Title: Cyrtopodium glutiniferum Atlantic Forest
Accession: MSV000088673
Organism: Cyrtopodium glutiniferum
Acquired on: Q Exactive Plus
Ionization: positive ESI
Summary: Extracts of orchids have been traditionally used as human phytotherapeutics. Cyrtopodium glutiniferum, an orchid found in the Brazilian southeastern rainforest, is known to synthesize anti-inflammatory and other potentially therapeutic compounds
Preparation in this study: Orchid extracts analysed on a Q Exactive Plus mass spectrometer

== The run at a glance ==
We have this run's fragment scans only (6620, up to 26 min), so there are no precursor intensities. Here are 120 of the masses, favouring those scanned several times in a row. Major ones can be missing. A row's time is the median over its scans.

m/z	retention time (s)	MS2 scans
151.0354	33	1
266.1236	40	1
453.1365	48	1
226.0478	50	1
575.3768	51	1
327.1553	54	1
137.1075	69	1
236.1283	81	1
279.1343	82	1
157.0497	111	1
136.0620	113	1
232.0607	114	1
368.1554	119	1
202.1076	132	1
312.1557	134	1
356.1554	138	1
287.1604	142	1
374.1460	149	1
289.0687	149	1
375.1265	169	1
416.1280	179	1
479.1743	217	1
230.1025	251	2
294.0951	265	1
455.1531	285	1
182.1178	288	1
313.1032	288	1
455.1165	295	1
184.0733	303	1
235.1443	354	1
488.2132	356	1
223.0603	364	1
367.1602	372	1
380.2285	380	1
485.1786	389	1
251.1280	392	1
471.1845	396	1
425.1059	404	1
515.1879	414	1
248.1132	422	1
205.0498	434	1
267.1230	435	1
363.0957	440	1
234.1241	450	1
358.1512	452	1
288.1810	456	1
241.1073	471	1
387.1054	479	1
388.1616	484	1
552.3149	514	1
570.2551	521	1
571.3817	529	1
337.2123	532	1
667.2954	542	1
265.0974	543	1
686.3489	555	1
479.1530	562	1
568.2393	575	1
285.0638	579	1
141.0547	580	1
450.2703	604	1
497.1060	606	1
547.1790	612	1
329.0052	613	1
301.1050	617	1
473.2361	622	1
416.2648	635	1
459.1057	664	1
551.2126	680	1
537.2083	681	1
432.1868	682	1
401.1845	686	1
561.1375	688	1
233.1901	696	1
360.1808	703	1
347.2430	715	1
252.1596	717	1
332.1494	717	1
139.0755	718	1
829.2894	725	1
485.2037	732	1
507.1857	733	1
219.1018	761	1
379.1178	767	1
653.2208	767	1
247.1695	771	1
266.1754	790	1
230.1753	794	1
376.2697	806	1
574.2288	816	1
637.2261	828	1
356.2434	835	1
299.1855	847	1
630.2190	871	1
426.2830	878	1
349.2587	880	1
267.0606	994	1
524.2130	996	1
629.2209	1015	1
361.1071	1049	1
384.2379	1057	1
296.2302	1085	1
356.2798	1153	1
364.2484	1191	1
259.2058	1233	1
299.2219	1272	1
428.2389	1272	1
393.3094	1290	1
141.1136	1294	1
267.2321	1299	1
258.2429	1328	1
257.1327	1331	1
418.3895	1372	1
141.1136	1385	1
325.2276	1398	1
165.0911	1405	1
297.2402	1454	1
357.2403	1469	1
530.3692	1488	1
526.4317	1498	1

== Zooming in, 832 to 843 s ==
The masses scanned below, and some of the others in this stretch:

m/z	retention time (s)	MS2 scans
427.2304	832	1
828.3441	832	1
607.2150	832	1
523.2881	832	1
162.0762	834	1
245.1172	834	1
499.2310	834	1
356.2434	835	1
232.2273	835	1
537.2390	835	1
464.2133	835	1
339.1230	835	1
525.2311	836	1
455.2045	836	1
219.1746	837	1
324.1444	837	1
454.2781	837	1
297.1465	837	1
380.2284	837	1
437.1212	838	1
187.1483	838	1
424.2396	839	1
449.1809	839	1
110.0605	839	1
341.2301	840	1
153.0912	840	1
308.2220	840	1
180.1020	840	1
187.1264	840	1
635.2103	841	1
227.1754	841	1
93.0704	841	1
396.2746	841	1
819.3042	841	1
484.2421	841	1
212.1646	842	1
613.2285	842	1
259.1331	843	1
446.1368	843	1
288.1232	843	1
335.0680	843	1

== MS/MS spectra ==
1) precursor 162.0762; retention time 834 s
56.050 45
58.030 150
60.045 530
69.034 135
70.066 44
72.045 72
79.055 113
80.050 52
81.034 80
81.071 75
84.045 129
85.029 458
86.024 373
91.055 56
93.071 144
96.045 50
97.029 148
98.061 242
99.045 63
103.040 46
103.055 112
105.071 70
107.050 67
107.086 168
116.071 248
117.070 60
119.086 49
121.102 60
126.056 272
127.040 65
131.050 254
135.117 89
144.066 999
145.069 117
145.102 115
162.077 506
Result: Composition C6H12NO4+; not identified further.
Chance of each structure:
  2-amino-3,4,5,6-tetrahydroxyhexanal, NC(C=O)C(O)C(O)C(O)CO as [M+H-H2O]+: 11%
  Glucosamine, NC1C(O)OC(CO)C(O)C1O as [M+H-H2O]+: 5%
  3-amino-2,3-dideoxy-scyllo-inosose, NC1CC(=O)C(O)C(O)C1O as [M+H]+: 3%
  none of these: 81%
Fragment ions:
  162.077 C6H12NO4+ precursor
  144.066 C6H10NO3+ (H2O lost)
  127.040 C6H7O3+ (H2O + NH3 lost)
  126.056 C6H8NO2+ (2 H2O lost)
  116.071 C5H10NO2+ (CH2O2 lost)
  103.040 C4H7O3+ (C2H5NO lost)
  99.045 C5H7O2+ (CH5NO2 lost)
  98.061 C5H8NO+ (CH2O2 + H2O lost)
  97.029 C5H5O2+
  96.045 C5H6NO+
  86.024 C3H4NO2+ (C3H8O2 lost)
  85.029 C4H5O2+ (C2H7NO2 lost)
  84.045 C4H6NO+ (C2H6O3 lost)
  81.034 C5H5O+
  80.050 C5H6N+
  72.045 C3H6NO+ (C3H6O3 lost)
  70.066 C4H8N+ (C2H4O4 lost)
  69.034 C4H5O+ (C2H7NO3 lost)
  60.045 C2H6NO+
  58.030 C2H4NO+
  56.050 C3H6N+

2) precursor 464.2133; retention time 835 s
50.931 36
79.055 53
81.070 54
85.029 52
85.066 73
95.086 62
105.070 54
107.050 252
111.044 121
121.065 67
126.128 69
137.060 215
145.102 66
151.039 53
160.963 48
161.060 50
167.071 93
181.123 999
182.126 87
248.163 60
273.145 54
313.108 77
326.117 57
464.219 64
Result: C20H34NO11+; most likely C20H30O11 as [M+NH4]+. No structure assigned. A better scan would help confirm this.
Fragment ions:
  464.219 C20H34NO11+ precursor
  181.123 C11H17O2+
  167.071 C9H11O3+
  161.060 C10H9O2+
  151.039 C8H7O3+
  145.102 C11H13+
  137.060 C8H9O2+
  121.065 C8H9O+
  111.044 C6H7O2+
  107.050 C7H7O+
  105.070 C8H9+
  95.086 C7H11+
  85.066 C5H9O+
  85.029 C4H5O2+
  81.070 C6H9+
  79.055 C6H7+

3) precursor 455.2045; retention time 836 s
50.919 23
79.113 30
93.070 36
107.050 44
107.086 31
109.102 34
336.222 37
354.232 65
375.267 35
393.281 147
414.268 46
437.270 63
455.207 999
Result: Fragments with one fitting formula: 109.102 C8H13+, 107.086 C8H11+, 107.050 C7H7O+, 93.070 C7H9+.

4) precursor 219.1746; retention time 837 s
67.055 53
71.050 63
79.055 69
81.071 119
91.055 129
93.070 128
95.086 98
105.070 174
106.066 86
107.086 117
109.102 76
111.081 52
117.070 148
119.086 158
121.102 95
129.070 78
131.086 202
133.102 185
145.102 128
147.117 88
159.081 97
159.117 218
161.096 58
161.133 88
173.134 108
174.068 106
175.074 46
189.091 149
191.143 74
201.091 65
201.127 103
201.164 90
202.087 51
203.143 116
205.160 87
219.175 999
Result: Composition C15H23O+; not identified further.
Fragment ions:
  219.175 C15H23O+ precursor
  205.160 C14H21O+ (CH2 lost)
  203.143 C14H19O+ (CH4 lost)
  201.164 C15H21+ (H2O lost)
  191.143 C13H19O+ (C2H4 lost)
  173.134 C13H17+ (C2H6O lost)
  161.133 C12H17+ (C3H6O lost)
  161.096 C11H13O+ (C4H10 lost)
  159.117 C12H15+ (C3H8O lost)
  147.117 C11H15+ (C4H8O lost)
  145.102 C11H13+ (C4H10O lost)
  133.102 C10H13+ (C5H10O lost)
  131.086 C10H11+ (C5H12O lost)
  121.102 C9H13+ (C6H10O lost)
  119.086 C9H11+
  117.070 C9H9+
  111.081 C7H11O+
  109.102 C8H13+
  107.086 C8H11+
  105.070 C8H9+
  95.086 C7H11+
  93.070 C7H9+
  91.055 C7H7+
  81.071 C6H9+
  79.055 C6H7+
  71.050 C4H7O+
  67.055 C5H7+

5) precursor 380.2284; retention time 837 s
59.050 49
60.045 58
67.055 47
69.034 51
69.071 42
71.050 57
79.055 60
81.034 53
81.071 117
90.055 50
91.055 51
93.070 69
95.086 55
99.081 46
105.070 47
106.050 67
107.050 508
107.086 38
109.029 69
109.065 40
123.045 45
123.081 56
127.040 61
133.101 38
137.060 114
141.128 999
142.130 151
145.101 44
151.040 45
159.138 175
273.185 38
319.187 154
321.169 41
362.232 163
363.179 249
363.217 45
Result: Ranked ion formulas (unconfirmed): C17H34NO8+ 0.62. Assuming C17H34NO8+: assigned ions: 159.138 C9H19O2+, 151.040 C8H7O3+, 145.101 C11H13+, 141.128 C9H17O+, 137.060 C8H9O2+, 127.040 C6H7O3+, 123.081 C8H11O+, 123.045 C7H7O2+, 109.029 C6H5O2+, 107.050 C7H7O+, 105.070 C8H9+, 99.081 C6H11O+, 95.086 C7H11+, 93.070 C7H9+, 91.055 C7H7+, 81.071 C6H9+, 81.034 C5H5O+, 79.055 C6H7+, 71.050 C4H7O+, 69.071 C5H9+, 69.034 C4H5O+, 67.055 C5H7+, 59.050 C3H7O+.

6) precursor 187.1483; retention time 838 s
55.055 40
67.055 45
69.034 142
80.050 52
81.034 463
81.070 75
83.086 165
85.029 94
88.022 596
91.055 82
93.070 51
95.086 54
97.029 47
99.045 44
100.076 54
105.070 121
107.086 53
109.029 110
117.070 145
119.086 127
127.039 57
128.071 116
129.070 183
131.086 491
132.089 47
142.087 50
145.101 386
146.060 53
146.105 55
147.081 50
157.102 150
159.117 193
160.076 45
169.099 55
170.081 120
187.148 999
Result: Tentative composition C14H19+. This spectrum alone may not be enough to confirm it.
Fragment ions:
  187.148 C14H19+ precursor
  159.117 C12H15+ (C2H4 lost)
  157.102 C12H13+ (C2H6 lost)
  145.101 C11H13+ (C3H6 lost)
  131.086 C10H11+ (C4H8 lost)
  129.070 C10H9+ (C4H10 lost)
  119.086 C9H11+ (C5H8 lost)
  117.070 C9H9+ (C5H10 lost)
  107.086 C8H11+ (C6H8 lost)
  105.070 C8H9+ (C6H10 lost)
  95.086 C7H11+ (C7H8 lost)
  93.070 C7H9+ (C7H10 lost)
  91.055 C7H7+ (C7H12 lost)
  83.086 C6H11+
  81.070 C6H9+
  67.055 C5H7+
  55.055 C4H7+

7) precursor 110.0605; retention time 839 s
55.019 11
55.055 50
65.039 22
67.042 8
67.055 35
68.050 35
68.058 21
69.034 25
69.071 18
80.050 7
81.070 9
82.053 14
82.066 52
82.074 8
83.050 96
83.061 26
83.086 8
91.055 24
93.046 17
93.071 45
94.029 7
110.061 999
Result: Composition C6H8NO+; not identified further.
Fragment ions:
  110.061 C6H8NO+ precursor
  94.029 C5H4NO+ (CH4 lost)
  83.050 C5H7O+ (HCN lost)
  82.066 C5H8N+ (CO lost)
  80.050 C5H6N+ (CH2O lost)
  69.034 C4H5O+ (C2H3N lost)
  68.050 C4H6N+ (C2H2O lost)
  67.055 C5H7+ (HNCO lost)
  65.039 C5H5+ (CH3NO lost)
  55.055 C4H7+ (C2HNO lost)
  55.019 C3H3O+ (C3H5N lost)

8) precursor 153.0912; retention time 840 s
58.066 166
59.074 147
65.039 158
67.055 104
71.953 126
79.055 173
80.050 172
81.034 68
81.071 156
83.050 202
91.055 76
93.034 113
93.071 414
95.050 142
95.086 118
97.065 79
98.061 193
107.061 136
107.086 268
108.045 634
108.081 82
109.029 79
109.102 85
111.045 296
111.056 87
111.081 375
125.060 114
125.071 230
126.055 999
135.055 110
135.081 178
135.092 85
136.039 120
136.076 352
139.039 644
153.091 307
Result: C9H13O2+; most likely C9H12O2 as [M+H]+. No structure assigned. Some main peaks are unassigned, so the spectrum may be mixed.

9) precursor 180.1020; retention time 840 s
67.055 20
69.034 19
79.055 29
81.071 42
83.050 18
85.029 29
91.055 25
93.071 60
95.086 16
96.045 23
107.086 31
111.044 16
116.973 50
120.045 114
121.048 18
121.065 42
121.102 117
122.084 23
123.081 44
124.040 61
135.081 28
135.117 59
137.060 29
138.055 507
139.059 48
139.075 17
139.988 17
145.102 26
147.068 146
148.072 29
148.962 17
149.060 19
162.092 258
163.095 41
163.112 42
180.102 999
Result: C10H14NO2+; most likely C10H13NO2 as [M+H]+. No structure assigned.
Fragment ions:
  180.102 C10H14NO2+ precursor
  162.092 C10H12NO+ (H2O lost)
  147.068 C9H9NO+•
  138.055 C7H8NO2+ (C3H6 lost)
  137.060 C8H9O2+ (C2H5N lost)
  135.081 C9H11O+ (CH3NO lost)
  124.040 C6H6NO2+ (C4H8 lost)
  123.081 C8H11O+ (C2H3NO lost)
  121.102 C9H13+ (CHNO2 lost)
  121.065 C8H9O+ (C2H5NO lost)
  120.045 C7H6NO+ (C3H8O lost)
  107.086 C8H11+ (C2H3NO2 lost)
  96.045 C5H6NO+ (C5H8O lost)
  93.071 C7H9+ (C3H5NO2 lost)
  91.055 C7H7+ (C3H7NO2 lost)
  85.029 C4H5O2+ (C6H9N lost)
  81.071 C6H9+ (C4H5NO2 lost)
  79.055 C6H7+

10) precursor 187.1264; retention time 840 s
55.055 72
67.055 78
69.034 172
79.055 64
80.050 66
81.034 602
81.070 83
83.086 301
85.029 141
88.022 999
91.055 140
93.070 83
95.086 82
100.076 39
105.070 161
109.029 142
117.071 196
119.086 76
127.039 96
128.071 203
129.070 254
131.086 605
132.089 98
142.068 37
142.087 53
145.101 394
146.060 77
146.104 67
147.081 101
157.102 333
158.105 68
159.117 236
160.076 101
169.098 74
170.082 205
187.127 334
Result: Tentative composition C9H19N2S+. This spectrum alone may not be enough to confirm it. Some main peaks are unassigned, so the spectrum may be mixed.

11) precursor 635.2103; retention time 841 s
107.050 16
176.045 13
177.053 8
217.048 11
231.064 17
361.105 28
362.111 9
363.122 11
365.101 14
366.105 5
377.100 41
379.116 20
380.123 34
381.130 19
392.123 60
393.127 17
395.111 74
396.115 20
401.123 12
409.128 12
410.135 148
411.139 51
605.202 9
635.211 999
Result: C32H36NaO12+; most likely C32H36O12 as [M+Na]+. No structure assigned.

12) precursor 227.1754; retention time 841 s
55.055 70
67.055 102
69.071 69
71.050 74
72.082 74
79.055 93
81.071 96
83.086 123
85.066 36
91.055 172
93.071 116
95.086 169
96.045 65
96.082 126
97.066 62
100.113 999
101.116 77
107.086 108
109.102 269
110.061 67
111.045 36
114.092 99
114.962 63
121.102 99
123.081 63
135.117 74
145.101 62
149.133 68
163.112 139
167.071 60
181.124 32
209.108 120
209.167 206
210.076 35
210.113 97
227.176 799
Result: Tentative composition C12H23N2O2+.
Fragment ions:
  227.176 C12H23N2O2+ precursor
  163.112 C11H15O+
  149.133 C11H17+ (CH6N2O2 lost)
  145.101 C11H13+
  135.117 C10H15+ (C2H8N2O2 lost)
  123.081 C8H11O+
  121.102 C9H13+
  114.092 C6H12NO+
  110.061 C6H8NO+
  109.102 C8H13+
  107.086 C8H11+
  100.113 C6H14N+
  97.066 C6H9O+
  96.082 C6H10N+
  96.045 C5H6NO+
  95.086 C7H11+
  93.071 C7H9+
  91.055 C7H7+
  83.086 C6H11+
  81.071 C6H9+
  79.055 C6H7+
  72.082 C4H10N+
  71.050 C4H7O+
  69.071 C5H9+
  67.055 C5H7+
  55.055 C4H7+

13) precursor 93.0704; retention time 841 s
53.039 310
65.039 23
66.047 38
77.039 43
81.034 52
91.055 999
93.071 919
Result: Composition C7H9+; not identified further.

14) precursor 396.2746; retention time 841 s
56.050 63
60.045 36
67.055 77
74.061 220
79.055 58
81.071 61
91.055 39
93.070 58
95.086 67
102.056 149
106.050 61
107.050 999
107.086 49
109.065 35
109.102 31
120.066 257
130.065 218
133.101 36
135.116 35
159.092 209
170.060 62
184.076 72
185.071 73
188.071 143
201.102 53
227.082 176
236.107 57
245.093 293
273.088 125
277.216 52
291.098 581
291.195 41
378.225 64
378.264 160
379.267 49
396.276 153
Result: C22H38NO5+; most likely C22H37NO5 as [M+H]+. No structure assigned.
Fragment ions:
  396.276 C22H38NO5+ precursor
  188.071 C11H10NO2+
  184.076 C12H10NO+
  170.060 C11H8NO+
  130.065 C9H8N+
  120.066 C4H10NO3+
  107.086 C8H11+
  107.050 C7H7O+
  106.050 C3H8NO3+
  102.056 C4H8NO2+
  95.086 C7H11+
  93.070 C7H9+
  81.071 C6H9+
  79.055 C6H7+
  74.061 C3H8NO+
  67.055 C5H7+
  56.050 C3H6N+

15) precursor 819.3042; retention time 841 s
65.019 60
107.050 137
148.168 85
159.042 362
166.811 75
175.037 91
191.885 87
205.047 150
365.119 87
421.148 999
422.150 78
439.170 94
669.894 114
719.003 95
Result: Tentative composition C38H52NaO18+. Another ion of the same compound would help confirm this.
Fragment ions:
  439.170 C32H23O2+
  421.148 C19H26NaO9+
  365.119 C25H17O3+
  205.047 C9H10NaO4+
  175.037 C8H8NaO3+
  159.042 C8H8NaO2+
  107.050 C7H7O+

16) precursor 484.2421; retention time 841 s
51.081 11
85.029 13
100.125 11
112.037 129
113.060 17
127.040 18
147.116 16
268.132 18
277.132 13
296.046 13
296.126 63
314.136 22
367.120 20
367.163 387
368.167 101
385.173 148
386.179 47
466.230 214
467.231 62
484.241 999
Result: Tentative composition C24H35N3NaO6+.
Fragment ions:
  484.241 C24H35N3NaO6+ precursor
  367.163 C19H24N2NaO4+
  314.136 C13H20N3O6+
  296.126 C13H18N3O5+
  268.132 C15H19NNaO2+
  127.040 C6H7O3+
  113.060 C6H9O2+
  112.037 C3H7NNaO2+

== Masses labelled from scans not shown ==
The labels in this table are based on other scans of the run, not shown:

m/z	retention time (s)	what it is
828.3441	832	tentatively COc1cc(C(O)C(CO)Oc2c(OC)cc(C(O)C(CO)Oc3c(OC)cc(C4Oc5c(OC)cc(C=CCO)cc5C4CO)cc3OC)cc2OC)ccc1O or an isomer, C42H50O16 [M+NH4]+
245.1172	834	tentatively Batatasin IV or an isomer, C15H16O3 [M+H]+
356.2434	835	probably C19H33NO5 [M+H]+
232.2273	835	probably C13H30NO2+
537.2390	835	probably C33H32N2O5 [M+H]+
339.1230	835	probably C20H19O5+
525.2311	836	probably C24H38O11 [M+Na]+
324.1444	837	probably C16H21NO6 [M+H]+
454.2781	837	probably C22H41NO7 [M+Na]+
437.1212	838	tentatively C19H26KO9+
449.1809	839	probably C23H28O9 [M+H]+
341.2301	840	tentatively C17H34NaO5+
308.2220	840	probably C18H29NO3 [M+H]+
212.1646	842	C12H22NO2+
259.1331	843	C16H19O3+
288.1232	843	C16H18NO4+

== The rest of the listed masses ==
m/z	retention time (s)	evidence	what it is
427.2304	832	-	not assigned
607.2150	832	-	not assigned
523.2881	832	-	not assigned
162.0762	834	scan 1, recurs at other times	C6H12NO4+ (perhaps background, or a peak's tail)
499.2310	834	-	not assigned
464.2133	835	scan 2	probably C20H30O11 [M+NH4]+
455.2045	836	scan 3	not assigned
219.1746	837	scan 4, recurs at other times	C15H23O+ (perhaps background, or a peak's tail)
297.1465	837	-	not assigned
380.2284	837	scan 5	not assigned
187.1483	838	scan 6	tentatively C14H19+
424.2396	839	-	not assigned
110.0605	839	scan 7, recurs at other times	C6H8NO+ (perhaps background, or a peak's tail)
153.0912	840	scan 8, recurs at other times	probably C9H12O2 [M+H]+ (the spectrum may be mixed) (perhaps background, or a peak's tail)
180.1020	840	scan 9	probably C10H13NO2 [M+H]+
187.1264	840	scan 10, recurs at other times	tentatively C9H19N2S+ (the spectrum may be mixed) (perhaps background, or a peak's tail)
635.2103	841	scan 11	probably C32H36O12 [M+Na]+
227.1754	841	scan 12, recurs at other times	tentatively C12H23N2O2+ (perhaps background, or a peak's tail)
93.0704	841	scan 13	probably C7H9+
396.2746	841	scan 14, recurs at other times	probably C22H37NO5 [M+H]+ (perhaps background, or a peak's tail)
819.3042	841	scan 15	tentatively C38H52NaO18+
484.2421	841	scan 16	tentatively C24H35N3NaO6+
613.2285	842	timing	probably [M+H]+ of the molecule that gives 635.2103 (C32H36O12)
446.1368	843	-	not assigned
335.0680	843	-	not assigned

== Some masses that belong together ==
- At 841 s, 2 masses probably come from one molecule, C32H36O12: 635.2103 [M+Na]+ and 613.2285 [M+H]+.